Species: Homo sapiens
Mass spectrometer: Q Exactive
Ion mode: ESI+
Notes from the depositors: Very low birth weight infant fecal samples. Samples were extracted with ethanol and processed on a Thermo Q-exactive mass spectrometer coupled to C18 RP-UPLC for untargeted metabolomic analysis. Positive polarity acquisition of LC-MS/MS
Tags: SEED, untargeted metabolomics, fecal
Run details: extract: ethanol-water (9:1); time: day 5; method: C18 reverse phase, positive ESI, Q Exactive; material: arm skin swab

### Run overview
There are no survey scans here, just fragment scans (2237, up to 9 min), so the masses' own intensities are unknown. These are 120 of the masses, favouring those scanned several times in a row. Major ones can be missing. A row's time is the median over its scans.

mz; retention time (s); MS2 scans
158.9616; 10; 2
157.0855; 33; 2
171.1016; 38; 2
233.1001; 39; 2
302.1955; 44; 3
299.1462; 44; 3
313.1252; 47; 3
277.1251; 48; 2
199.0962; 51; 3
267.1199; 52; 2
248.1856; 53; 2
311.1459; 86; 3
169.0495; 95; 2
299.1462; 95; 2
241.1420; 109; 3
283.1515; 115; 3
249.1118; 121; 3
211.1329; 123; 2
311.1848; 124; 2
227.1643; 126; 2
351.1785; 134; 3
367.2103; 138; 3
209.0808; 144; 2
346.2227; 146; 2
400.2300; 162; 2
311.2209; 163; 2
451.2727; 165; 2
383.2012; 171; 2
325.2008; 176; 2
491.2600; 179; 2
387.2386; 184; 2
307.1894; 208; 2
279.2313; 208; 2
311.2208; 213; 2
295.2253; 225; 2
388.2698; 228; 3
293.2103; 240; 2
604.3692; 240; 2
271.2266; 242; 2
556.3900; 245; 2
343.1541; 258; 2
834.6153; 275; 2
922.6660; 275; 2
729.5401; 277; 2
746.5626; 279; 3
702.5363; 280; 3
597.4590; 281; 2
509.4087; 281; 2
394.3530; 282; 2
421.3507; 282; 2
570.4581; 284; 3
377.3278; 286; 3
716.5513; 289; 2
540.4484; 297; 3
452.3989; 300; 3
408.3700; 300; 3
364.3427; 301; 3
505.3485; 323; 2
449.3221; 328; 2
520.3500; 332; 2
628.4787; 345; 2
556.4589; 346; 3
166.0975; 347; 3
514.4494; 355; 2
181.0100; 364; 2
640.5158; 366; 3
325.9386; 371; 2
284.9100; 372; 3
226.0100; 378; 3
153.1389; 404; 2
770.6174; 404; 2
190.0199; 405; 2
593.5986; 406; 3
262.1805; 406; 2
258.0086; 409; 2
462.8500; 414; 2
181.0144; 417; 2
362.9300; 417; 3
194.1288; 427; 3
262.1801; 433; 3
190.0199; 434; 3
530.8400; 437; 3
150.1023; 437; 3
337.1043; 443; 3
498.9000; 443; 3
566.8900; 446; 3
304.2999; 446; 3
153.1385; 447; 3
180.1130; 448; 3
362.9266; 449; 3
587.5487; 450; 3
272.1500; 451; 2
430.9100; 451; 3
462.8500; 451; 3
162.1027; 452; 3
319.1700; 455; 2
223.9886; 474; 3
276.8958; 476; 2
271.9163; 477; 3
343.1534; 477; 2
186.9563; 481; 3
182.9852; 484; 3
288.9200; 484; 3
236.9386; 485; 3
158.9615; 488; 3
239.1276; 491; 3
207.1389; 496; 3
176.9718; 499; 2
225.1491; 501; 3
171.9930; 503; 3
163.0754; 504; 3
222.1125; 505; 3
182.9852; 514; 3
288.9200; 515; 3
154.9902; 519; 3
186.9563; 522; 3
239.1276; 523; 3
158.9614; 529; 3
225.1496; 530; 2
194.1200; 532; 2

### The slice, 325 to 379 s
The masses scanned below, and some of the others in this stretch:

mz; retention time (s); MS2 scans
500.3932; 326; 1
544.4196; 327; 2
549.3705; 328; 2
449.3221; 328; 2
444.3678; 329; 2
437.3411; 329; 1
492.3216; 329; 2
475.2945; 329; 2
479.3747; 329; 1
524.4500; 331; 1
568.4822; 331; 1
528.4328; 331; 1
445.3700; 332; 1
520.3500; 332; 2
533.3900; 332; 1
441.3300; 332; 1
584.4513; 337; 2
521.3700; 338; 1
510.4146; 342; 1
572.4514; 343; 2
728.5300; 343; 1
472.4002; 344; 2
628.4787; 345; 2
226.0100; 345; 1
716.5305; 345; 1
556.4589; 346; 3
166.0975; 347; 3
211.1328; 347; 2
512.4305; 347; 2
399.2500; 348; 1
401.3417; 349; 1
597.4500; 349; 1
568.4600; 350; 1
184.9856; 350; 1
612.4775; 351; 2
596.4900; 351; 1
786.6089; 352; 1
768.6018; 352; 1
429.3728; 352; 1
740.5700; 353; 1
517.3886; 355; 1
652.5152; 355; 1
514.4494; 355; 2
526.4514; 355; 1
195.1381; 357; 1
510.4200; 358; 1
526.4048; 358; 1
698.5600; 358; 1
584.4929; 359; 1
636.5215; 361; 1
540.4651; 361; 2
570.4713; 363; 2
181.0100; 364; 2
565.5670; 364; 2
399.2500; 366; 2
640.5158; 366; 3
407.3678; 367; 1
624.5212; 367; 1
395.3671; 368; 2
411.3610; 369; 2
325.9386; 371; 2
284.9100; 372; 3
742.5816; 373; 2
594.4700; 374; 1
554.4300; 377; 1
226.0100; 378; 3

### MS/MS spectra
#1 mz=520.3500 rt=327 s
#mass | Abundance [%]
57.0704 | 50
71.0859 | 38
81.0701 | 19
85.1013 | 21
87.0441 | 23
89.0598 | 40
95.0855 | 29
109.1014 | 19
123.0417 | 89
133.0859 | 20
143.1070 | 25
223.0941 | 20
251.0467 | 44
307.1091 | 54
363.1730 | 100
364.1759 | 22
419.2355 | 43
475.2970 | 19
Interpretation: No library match. Formula: undetermined. Low-mass fragments fit 109.1014 C8H13+, 95.0855 C7H11+, 89.0598 C4H9O2+, 87.0441 C4H7O2+, 85.1013 C6H13+, 81.0701 C6H9+, 71.0859 C5H11+, 57.0704 C4H9+.

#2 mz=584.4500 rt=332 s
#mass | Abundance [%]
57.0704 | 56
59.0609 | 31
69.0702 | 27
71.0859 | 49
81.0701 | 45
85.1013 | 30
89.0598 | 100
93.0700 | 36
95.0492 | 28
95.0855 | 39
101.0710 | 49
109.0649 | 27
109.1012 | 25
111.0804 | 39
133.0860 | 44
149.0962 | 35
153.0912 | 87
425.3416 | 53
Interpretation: Ion C33H62NO7+, likely [M+NH4]+ of C33H58O7; structure open.
Peak formulas, by exact mass:
  57.0704 C4H9+
  69.0702 C5H9+
  71.0859 C5H11+
  81.0701 C6H9+
  85.1013 C6H13+
  93.0700 C7H9+
  95.0492 C6H7O+
  95.0855 C7H11+
  109.0649 C7H9O+
  109.1012 C8H13+
  111.0804 C7H11O+
  149.0962 C10H13O+
  153.0912 C9H13O2+

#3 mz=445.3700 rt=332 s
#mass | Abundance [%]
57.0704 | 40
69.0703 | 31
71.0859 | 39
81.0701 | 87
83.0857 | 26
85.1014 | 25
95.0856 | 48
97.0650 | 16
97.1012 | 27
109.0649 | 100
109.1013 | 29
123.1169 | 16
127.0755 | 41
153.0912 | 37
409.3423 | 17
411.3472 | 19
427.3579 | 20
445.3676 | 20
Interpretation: Ion formula probably C29H49O3+. This scan alone may not settle the call.
Peak formulas, by exact mass:
  57.0704 C4H9+
  69.0703 C5H9+
  71.0859 C5H11+
  81.0701 C6H9+
  83.0857 C6H11+
  85.1014 C6H13+
  95.0856 C7H11+
  97.0650 C6H9O+
  97.1012 C7H13+
  109.0649 C7H9O+
  109.1013 C8H13+
  123.1169 C9H15+
  127.0755 C7H11O2+
  153.0912 C9H13O2+
  427.3579 C29H47O2+ (loss of H2O)
  445.3676 precursor

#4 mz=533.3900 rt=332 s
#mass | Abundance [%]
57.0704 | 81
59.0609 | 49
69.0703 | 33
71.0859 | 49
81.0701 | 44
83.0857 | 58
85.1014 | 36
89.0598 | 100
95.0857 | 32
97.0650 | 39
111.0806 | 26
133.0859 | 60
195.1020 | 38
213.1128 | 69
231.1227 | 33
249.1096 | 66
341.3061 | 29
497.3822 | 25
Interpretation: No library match. Formula: undetermined. Low-mass fragments fit 95.0857 C7H11+, 89.0598 C4H9O2+, 85.1014 C6H13+, 83.0857 C6H11+, 81.0701 C6H9+, 71.0859 C5H11+, 69.0703 C5H9+, 59.0609 C2H7N2+, 57.0704 C4H9+.

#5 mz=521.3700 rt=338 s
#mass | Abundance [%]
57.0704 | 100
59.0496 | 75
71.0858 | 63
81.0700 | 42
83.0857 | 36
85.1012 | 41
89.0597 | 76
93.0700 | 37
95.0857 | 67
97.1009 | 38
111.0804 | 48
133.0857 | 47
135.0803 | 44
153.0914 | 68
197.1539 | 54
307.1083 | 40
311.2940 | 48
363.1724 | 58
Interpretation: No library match. Tentative formulas, best first: C27H53O9+ 0.22. Low-mass fragments fit 97.1009 C7H13+, 95.0857 C7H11+, 93.0700 C7H9+, 89.0597 C4H9O2+, 85.1012 C6H13+, 83.0857 C6H11+, 81.0700 C6H9+, 71.0858 C5H11+, 59.0496 C3H7O+, 57.0704 C4H9+.

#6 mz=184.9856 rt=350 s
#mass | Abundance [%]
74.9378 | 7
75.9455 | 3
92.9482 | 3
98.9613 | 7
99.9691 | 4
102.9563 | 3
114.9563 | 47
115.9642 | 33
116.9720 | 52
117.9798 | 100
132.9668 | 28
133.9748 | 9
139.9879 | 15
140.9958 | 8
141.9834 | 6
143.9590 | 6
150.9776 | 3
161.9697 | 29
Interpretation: Reads as inorganic or metal-containing ion.

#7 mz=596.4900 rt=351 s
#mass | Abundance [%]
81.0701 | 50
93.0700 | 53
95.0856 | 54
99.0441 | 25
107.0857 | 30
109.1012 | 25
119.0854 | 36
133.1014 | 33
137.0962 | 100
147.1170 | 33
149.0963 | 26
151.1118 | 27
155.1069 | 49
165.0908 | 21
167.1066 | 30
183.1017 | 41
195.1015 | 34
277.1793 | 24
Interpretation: Ion C35H66NO6+, likely [M+NH4]+ of C35H62O6; structure open. This scan alone may not settle the call.
Peak formulas, by exact mass:
  81.0701 C6H9+
  93.0700 C7H9+
  95.0856 C7H11+
  99.0441 C5H7O2+
  107.0857 C8H11+
  109.1012 C8H13+
  119.0854 C9H11+
  133.1014 C10H13+
  137.0962 C9H13O+
  147.1170 C11H15+
  149.0963 C10H13O+
  151.1118 C10H15O+
  155.1069 C9H15O2+
  165.0908 C10H13O2+
  167.1066 C10H15O2+
  183.1017 C10H15O3+
  195.1015 C11H15O3+
  277.1793 C17H25O3+

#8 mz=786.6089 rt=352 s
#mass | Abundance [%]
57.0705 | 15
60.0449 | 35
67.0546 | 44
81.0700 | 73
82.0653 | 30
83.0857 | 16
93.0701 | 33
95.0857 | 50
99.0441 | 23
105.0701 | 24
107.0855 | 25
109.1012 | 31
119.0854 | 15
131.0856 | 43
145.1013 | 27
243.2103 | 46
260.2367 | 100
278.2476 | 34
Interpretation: A weak lead: HexCer 38:2;O4, C44H83NO10, [M+H]+.
Peak formulas, by exact mass:
  57.0705 C4H9+
  60.0449 C2H6NO+
  67.0546 C5H7+
  81.0700 C6H9+
  82.0653 C5H8N+
  83.0857 C6H11+
  93.0701 C7H9+
  95.0857 C7H11+
  99.0441 C5H7O2+
  105.0701 C8H9+
  107.0855 C8H11+
  109.1012 C8H13+
  119.0854 C9H11+
  131.0856 C10H11+
  145.1013 C11H13+
  243.2103 C18H27+
  260.2367 C18H30N+
  278.2476 C18H32NO+

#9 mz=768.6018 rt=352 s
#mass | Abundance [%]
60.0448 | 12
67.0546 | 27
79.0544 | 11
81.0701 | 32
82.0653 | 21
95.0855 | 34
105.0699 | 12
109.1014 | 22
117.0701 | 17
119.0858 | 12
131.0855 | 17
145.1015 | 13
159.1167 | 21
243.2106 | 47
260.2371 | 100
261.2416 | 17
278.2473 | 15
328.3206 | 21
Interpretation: Comes out with scan 8, and together they fit one molecule, C44H83NO10, as [M+H]+ there and [M+H-H2O]+ here. Without that clue: A weak lead: HexCer 38:3;O3, C44H81NO9, [M+H]+.
Peak formulas, by exact mass:
  60.0448 C2H6NO+
  67.0546 C5H7+
  79.0544 C6H7+
  81.0701 C6H9+
  82.0653 C5H8N+
  95.0855 C7H11+
  105.0699 C8H9+
  109.1014 C8H13+
  117.0701 C9H9+
  119.0858 C9H11+
  131.0855 C10H11+
  145.1015 C11H13+
  159.1167 C12H15+
  243.2106 C18H27+
  260.2371 C18H30N+
  278.2473 C18H32NO+
  328.3206 C20H42NO2+

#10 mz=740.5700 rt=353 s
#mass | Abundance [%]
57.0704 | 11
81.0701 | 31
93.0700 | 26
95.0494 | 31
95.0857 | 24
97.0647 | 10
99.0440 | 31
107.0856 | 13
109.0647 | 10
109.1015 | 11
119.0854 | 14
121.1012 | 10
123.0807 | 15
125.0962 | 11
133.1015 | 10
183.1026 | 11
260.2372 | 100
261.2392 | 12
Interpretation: A weak lead: HexCer 36:3;O3, C42H77NO9, [M+H]+.
Peak formulas, by exact mass:
  57.0704 C4H9+
  81.0701 C6H9+
  93.0700 C7H9+
  95.0494 C6H7O+
  95.0857 C7H11+
  97.0647 C6H9O+
  99.0440 C5H7O2+
  107.0856 C8H11+
  109.0647 C7H9O+
  109.1015 C8H13+
  119.0854 C9H11+
  133.1015 C10H13+
  183.1026 C10H15O3+
  260.2372 C18H30N+

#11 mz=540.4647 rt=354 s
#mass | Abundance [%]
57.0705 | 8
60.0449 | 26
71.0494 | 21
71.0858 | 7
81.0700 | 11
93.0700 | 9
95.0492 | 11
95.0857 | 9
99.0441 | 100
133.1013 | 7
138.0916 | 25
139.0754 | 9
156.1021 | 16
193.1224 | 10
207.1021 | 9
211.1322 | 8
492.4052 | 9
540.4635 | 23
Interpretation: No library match. Tentative formulas, best first: C32H62NO5+ 0.85. The first would be C32H61NO5 as [M+H]+. If C32H62NO5+: fragment formulas: 492.4052 C30H54NO4+, 211.1322 C12H19O3+, 207.1021 C12H15O3+, 193.1224 C12H17O2+, 156.1021 C8H14NO2+, 139.0754 C8H11O2+, 138.0916 C8H12NO+, 133.1013 C10H13+, 99.0441 C5H7O2+, 95.0857 C7H11+, 95.0492 C6H7O+, 93.0700 C7H9+, 81.0700 C6H9+, 71.0858 C5H11+, 71.0494 C4H7O+, 60.0449 C2H6NO+, 57.0705 C4H9+.

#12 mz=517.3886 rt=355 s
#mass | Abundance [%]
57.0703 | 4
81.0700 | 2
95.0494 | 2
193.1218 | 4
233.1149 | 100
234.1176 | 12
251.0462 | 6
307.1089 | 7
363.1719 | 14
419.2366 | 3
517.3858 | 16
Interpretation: Ion formula probably C30H54NaO5+. This ion alone may not settle the call.
Peak formulas, by exact mass:
  57.0703 C4H9+
  193.1218 C12H17O2+
  233.1149 C12H18NaO3+
  517.3858 precursor

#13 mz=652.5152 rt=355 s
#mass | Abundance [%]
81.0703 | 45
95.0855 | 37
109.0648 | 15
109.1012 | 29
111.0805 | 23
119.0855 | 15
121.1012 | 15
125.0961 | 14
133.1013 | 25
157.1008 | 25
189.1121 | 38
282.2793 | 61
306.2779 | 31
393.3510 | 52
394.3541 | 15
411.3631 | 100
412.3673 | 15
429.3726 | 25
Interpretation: Ion formula probably C38H70NO7+. This scan alone may not settle the call.
Peak formulas, by exact mass:
  81.0703 C6H9+
  95.0855 C7H11+
  109.0648 C7H9O+
  109.1012 C8H13+
  111.0805 C7H11O+
  119.0855 C9H11+
  133.1013 C10H13+
  157.1008 C12H13+
  189.1121 C9H17O4+
  282.2793 C18H36NO+
  306.2779 C20H36NO+
  429.3726 C29H49O2+

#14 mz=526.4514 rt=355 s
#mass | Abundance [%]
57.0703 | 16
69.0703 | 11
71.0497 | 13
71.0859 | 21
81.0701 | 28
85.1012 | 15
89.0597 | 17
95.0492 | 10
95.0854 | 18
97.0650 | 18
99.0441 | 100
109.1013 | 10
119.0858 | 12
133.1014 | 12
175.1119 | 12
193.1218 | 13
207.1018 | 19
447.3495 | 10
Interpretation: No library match. Formula: undetermined. Low-mass fragments fit 133.1014 C10H13+, 119.0858 C9H11+, 109.1013 C8H13+, 95.0854 C7H11+, 89.0597 C4H9O2+, 85.1012 C6H13+, 81.0701 C6H9+, 71.0859 C5H11+, 69.0703 C5H9+, 57.0703 C4H9+.

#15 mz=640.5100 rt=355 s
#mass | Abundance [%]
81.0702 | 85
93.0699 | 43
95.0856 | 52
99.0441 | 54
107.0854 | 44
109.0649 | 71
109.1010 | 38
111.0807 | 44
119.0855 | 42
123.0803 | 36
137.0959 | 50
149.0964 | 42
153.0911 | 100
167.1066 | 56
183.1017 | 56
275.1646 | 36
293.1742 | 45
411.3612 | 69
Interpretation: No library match. Tentative formulas, best first: C37H70NO7+ 0.10. Low-mass fragments fit 119.0855 C9H11+, 109.1010 C8H13+, 107.0854 C8H11+, 95.0856 C7H11+, 93.0699 C7H9+, 81.0702 C6H9+.

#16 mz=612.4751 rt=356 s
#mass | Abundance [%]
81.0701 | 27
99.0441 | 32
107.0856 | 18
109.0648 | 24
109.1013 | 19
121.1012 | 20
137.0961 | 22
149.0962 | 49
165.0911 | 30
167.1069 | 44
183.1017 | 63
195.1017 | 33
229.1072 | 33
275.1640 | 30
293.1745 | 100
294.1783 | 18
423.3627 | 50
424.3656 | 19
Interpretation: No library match. Formula: undetermined. Low-mass fragments fit 109.1013 C8H13+, 107.0856 C8H11+, 81.0701 C6H9+.

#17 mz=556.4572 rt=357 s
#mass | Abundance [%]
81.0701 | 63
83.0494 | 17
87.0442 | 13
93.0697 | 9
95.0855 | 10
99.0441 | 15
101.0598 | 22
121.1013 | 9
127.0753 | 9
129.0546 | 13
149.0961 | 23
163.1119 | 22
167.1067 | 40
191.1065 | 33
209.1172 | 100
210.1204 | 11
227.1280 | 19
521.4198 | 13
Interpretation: Ion C32H62NO6+, likely [M+NH4]+ of C32H58O6; structure open.
Peak formulas, by exact mass:
  81.0701 C6H9+
  83.0494 C5H7O+
  87.0442 C4H7O2+
  93.0697 C7H9+
  95.0855 C7H11+
  99.0441 C5H7O2+
  101.0598 C5H9O2+
  127.0753 C7H11O2+
  129.0546 C6H9O3+
  149.0961 C10H13O+
  163.1119 C11H15O+
  167.1067 C10H15O2+
  191.1065 C12H15O2+
  209.1172 C12H17O3+
  227.1280 C12H19O4+
  521.4198 C32H57O5+ (loss of H2O + NH3)

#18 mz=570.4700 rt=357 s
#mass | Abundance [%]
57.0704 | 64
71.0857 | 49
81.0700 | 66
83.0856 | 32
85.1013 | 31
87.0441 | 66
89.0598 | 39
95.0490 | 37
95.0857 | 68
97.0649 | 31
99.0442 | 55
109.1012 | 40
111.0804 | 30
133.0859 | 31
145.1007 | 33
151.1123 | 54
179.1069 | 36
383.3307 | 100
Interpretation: Ion formula probably C33H64NO6+. Class: Glycerolipids. This scan alone may not settle the call.
Peak formulas, by exact mass:
  57.0704 C4H9+
  71.0857 C5H11+
  81.0700 C6H9+
  83.0856 C6H11+
  85.1013 C6H13+
  87.0441 C4H7O2+
  95.0490 C6H7O+
  95.0857 C7H11+
  97.0649 C6H9O+
  99.0442 C5H7O2+
  109.1012 C8H13+
  111.0804 C7H11O+
  145.1007 C11H13+
  151.1123 C10H15O+
  179.1069 C11H15O2+

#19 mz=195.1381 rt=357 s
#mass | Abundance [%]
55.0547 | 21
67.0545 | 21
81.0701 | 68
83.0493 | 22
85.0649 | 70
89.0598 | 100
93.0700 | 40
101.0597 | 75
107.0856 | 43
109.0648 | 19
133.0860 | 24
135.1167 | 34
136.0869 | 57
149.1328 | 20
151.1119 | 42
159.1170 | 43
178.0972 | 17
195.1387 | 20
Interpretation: Ion C12H19O2+, likely [M+H]+ of C12H18O2; structure open.
Peak formulas, by exact mass:
  55.0547 C4H7+ (loss of C8H12O2)
  67.0545 C5H7+ (loss of C7H12O2)
  81.0701 C6H9+ (loss of C6H10O2)
  83.0493 C5H7O+ (loss of C7H12O)
  85.0649 C5H9O+ (loss of C7H10O)
  93.0700 C7H9+ (loss of C5H10O2)
  101.0597 C5H9O2+ (loss of C7H10)
  107.0856 C8H11+ (loss of C4H8O2)
  109.0648 C7H9O+ (loss of C5H10O)
  135.1167 C10H15+ (loss of C2H4O2)
  149.1328 C11H17+ (loss of CH2O2)
  151.1119 C10H15O+ (loss of C2H4O)
  159.1170 C12H15+ (loss of 2 H2O)
  195.1387 precursor

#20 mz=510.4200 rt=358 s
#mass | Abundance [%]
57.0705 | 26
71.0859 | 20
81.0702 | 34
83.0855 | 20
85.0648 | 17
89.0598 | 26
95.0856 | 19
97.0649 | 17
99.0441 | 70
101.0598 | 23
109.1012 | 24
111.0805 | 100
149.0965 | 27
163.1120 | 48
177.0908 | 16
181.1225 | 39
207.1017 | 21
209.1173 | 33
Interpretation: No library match. Formula: undetermined. Low-mass fragments fit 109.1012 C8H13+, 95.0856 C7H11+, 89.0598 C4H9O2+, 83.0855 C6H11+, 81.0702 C6H9+, 71.0859 C5H11+, 57.0705 C4H9+.

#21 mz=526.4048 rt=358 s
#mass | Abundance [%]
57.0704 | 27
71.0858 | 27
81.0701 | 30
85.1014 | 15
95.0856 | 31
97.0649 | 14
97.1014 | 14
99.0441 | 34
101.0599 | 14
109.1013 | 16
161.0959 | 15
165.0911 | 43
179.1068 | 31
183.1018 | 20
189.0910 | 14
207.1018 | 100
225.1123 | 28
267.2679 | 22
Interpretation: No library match. Formula: undetermined. Low-mass fragments fit 109.1013 C8H13+, 97.1014 C7H13+, 95.0856 C7H11+, 85.1014 C6H13+, 81.0701 C6H9+, 71.0858 C5H11+, 57.0704 C4H9+.

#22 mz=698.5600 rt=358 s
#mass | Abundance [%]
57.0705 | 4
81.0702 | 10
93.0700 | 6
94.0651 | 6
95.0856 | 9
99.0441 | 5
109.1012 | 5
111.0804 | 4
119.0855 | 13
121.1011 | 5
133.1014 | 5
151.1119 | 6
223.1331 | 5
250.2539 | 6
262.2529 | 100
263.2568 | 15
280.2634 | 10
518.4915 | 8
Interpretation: A weak lead: HexCer 34:2;O2, C40H75NO8, [M+H]+.
Peak formulas, by exact mass:
  57.0705 C4H9+
  81.0702 C6H9+
  93.0700 C7H9+
  94.0651 C6H8N+
  95.0856 C7H11+
  99.0441 C5H7O2+
  109.1012 C8H13+
  111.0804 C7H11O+
  119.0855 C9H11+
  133.1014 C10H13+
  151.1119 C10H15O+
  223.1331 C13H19O3+
  250.2539 C17H32N+
  262.2529 C18H32N+
  280.2634 C18H34NO+
  518.4915 C34H64NO2+ (loss of C6H12O6)

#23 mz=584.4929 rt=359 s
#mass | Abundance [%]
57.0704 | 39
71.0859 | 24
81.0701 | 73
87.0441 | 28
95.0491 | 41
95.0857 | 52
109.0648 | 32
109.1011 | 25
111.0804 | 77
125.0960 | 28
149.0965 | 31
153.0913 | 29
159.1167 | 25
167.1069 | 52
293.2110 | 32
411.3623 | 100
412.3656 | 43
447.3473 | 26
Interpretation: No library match. Formula: undetermined. Low-mass fragments fit 159.1167 C12H15+, 109.1011 C8H13+, 95.0857 C7H11+, 87.0441 C4H7O2+, 81.0701 C6H9+, 71.0859 C5H11+, 57.0704 C4H9+.

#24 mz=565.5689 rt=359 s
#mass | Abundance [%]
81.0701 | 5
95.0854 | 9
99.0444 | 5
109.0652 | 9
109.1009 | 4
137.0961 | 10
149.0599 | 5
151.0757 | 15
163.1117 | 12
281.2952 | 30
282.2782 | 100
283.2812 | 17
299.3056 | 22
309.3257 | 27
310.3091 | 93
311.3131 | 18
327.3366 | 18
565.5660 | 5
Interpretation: Likely N-[2-(hexadecanoylamino)ethyl]octadecanamide, CCCCCCCCCCCCCCCCCC(=O)NCCNC(=O)CCCCCCCCCCCCCCC or a close isomer (C36H72N2O2, [M+H]+).
Peak formulas, by exact mass:
  81.0701 C6H9+
  95.0854 C7H11+
  99.0444 C5H7O2+
  109.0652 C7H9O+
  109.1009 C8H13+
  137.0961 C9H13O+
  151.0757 C9H11O2+
  163.1117 C11H15O+
  281.2952 C18H37N2+
  282.2782 C18H36NO+
  299.3056 C18H39N2O+
  309.3257 C20H41N2+
  310.3091 C20H40NO+
  327.3366 C20H43N2O+
  565.5660 precursor

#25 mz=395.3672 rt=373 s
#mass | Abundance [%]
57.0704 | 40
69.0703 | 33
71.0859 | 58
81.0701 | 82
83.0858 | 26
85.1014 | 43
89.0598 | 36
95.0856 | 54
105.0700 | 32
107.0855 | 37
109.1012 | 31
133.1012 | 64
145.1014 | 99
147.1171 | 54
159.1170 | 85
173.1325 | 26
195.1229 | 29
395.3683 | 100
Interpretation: Ion C29H47+, likely [M+H-2H2O]+ of C29H50O2; structure open. Class: Steroids and steroid derivatives.
Peak formulas, by exact mass:
  57.0704 C4H9+
  69.0703 C5H9+
  71.0859 C5H11+
  81.0701 C6H9+
  83.0858 C6H11+
  85.1014 C6H13+
  95.0856 C7H11+
  105.0700 C8H9+
  107.0855 C8H11+
  109.1012 C8H13+
  133.1012 C10H13+
  145.1014 C11H13+
  147.1171 C11H15+
  159.1170 C12H15+
  173.1325 C13H17+
  395.3683 precursor

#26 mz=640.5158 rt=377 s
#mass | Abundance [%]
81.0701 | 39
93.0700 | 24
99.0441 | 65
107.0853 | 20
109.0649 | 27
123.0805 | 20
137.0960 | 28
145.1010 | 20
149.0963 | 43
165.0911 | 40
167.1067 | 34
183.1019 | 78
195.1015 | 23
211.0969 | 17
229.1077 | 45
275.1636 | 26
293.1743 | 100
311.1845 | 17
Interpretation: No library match. Tentative formulas, best first: C37H70NO7+ 0.44. Low-mass fragments fit 145.1010 C11H13+, 107.0853 C8H11+, 93.0700 C7H9+, 81.0701 C6H9+.

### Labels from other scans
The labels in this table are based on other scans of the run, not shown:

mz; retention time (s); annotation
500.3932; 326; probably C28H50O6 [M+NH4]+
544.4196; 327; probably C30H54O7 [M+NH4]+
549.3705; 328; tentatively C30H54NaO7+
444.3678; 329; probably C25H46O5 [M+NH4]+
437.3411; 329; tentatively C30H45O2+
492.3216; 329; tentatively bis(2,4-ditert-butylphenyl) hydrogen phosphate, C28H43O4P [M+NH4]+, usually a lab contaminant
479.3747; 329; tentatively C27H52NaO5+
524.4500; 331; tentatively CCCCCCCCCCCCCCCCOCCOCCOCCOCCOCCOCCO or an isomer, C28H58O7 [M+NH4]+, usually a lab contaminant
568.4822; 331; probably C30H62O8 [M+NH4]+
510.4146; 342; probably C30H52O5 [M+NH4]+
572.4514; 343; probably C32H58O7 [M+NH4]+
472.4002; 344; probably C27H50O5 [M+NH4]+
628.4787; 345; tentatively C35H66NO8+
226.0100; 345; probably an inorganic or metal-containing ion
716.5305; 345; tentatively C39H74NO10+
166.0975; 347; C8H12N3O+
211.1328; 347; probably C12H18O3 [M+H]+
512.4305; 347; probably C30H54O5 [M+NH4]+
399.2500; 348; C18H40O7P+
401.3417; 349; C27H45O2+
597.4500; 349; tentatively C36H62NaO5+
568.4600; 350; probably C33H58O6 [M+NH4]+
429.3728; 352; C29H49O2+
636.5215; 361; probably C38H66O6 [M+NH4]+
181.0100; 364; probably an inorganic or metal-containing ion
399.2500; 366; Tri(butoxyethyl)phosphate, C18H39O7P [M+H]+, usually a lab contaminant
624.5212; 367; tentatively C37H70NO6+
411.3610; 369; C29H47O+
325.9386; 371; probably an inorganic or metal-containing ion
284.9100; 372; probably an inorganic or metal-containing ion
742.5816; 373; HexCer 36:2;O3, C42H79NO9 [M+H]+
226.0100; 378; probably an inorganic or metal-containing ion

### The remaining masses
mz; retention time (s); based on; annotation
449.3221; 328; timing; probably [M+Na]+ of the molecule that gives 444.3678 (C25H46O5)
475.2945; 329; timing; probably [M+H]+ of the molecule that gives 492.3216 (C28H43O4P), usually a lab contaminant
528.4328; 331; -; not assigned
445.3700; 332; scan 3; tentatively C29H49O3+
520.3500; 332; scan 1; not assigned
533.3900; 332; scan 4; not assigned
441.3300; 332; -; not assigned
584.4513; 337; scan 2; probably C33H58O7 [M+NH4]+
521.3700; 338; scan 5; not assigned
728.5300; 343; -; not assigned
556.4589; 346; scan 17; probably C32H58O6 [M+NH4]+
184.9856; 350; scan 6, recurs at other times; probably an inorganic or metal-containing ion (perhaps background, or a peak's tail)
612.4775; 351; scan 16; not assigned
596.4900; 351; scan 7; probably C35H62O6 [M+NH4]+
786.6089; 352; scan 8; tentatively HexCer 38:2;O4, C44H83NO10 [M+H]+
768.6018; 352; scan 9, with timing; tentatively HexCer 38:3;O3, C44H81NO9 [M+H]+, though it may just be [M+H-H2O]+ of the molecule that gives 786.6089 (tentatively HexCer 38:2;O4)
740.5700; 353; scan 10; tentatively HexCer 36:3;O3, C42H77NO9 [M+H]+
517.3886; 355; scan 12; tentatively C30H54NaO5+
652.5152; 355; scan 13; tentatively C38H70NO7+
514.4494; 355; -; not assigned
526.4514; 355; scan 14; not assigned
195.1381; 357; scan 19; probably C12H18O2 [M+H]+
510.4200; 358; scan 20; not assigned
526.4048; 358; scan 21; not assigned
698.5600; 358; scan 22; tentatively HexCer 34:2;O2, C40H75NO8 [M+H]+
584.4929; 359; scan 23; not assigned
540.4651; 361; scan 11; not assigned
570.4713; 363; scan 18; tentatively C33H64NO6+
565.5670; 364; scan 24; likely N-[2-(hexadecanoylamino)ethyl]octadecanamide or an isomer, C36H72N2O2 [M+H]+, usually a lab contaminant
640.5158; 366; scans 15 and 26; not assigned
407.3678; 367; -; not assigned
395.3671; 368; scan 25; probably C29H50O2 [M+H-2H2O]+
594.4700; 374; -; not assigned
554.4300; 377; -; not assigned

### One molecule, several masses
- At 329 s, 2 masses probably come from one molecule, C25H46O5: 444.3678 [M+NH4]+ and 449.3221 [M+Na]+.
- At 329 s, 2 masses probably come from one molecule, tentatively bis(2,4-ditert-butylphenyl) hydrogen phosphate (C28H43O4P), usually a lab contaminant: 492.3216 [M+NH4]+ and 475.2945 [M+H]+.